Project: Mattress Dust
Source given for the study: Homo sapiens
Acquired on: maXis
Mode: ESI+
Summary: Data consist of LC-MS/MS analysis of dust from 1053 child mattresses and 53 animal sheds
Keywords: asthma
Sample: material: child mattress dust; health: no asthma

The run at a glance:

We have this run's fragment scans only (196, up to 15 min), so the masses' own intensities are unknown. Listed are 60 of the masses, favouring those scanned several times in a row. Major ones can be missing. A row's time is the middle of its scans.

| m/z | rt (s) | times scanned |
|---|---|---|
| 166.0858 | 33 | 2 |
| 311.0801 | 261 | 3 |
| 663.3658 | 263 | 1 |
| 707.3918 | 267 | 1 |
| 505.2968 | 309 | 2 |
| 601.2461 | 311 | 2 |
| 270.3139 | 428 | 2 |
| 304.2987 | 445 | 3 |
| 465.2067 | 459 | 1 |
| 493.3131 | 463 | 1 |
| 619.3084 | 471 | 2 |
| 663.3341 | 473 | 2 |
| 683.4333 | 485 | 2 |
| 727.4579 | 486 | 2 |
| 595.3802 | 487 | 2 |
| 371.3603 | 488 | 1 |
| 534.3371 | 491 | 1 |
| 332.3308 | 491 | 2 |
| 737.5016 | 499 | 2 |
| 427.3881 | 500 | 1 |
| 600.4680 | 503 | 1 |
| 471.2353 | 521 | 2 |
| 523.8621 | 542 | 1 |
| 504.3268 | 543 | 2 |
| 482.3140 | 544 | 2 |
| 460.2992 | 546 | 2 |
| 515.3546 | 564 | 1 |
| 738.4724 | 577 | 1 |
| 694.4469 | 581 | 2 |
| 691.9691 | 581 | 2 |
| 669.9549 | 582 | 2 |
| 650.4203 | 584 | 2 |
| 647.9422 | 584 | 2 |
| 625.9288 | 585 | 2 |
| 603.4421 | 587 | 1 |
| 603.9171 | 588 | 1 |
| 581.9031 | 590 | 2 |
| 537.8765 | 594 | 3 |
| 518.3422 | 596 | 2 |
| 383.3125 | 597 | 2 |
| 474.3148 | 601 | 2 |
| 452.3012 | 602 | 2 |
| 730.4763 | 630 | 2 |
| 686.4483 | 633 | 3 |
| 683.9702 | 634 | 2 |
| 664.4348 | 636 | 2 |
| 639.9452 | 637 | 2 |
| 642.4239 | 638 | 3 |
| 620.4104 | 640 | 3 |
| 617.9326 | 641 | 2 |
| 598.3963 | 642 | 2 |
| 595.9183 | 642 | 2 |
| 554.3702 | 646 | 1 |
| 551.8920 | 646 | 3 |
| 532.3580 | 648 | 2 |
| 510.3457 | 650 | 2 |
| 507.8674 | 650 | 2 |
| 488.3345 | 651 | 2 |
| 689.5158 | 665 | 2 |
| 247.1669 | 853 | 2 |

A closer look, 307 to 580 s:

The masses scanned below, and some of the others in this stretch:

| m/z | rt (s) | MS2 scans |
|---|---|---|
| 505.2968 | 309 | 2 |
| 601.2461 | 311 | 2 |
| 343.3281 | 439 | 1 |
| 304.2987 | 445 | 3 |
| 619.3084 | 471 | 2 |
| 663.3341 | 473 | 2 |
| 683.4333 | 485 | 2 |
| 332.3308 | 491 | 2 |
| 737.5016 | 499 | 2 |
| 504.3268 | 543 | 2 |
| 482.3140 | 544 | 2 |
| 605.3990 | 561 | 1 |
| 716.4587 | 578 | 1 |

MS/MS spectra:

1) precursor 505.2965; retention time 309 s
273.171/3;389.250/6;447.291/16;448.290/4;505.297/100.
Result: Best ion formula, uncertain: C23H46NaO10+. Another ion of the same compound would help confirm this.
Fragment ions:
- m/z 505.297 C23H46NaO10+ (precursor)
- m/z 273.171 C14H25O5+

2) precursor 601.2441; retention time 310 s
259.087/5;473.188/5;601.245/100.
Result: Best ion formula, uncertain: C26H42NaO14+. Another ion of the same compound would help confirm this.

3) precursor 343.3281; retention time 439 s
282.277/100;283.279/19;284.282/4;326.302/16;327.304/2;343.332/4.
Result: Likely formula C20H42N2O2 ([M+H]+, ion C20H43N2O2+).
Fragment ions:
- m/z 343.332 C20H43N2O2+ (precursor)
- m/z 326.302 C20H40NO2+
- m/z 282.277 C18H36NO+

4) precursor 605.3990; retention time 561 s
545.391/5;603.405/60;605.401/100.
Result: Best ion formula, uncertain: C30H62KO9+. Another ion of the same compound would help confirm this.

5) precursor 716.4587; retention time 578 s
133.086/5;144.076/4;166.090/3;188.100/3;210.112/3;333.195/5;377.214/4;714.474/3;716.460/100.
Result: Best ion formula, uncertain: C34H70NO12S+. This scan alone may not settle the call.
Fragment ions:
- m/z 716.460 C34H70NO12S+ (precursor)
- m/z 210.112 C11H16NO3+
- m/z 166.090 C6H16NO2S+
- m/z 133.086 C6H13O3+

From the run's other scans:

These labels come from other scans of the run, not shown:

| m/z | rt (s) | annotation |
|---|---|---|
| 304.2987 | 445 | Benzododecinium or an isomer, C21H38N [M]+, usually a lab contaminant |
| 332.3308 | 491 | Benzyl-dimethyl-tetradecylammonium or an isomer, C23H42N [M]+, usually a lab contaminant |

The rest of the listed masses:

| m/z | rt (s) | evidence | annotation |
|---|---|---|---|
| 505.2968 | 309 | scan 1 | tentatively C23H46NaO10+ |
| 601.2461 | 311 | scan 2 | tentatively C26H42NaO14+ |
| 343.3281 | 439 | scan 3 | probably C20H42N2O2 [M+H]+ |
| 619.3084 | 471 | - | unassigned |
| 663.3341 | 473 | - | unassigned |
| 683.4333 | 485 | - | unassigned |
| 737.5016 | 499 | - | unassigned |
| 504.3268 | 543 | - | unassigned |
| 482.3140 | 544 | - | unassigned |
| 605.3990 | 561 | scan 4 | tentatively C30H62KO9+ |
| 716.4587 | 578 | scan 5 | tentatively C34H70NO12S+ |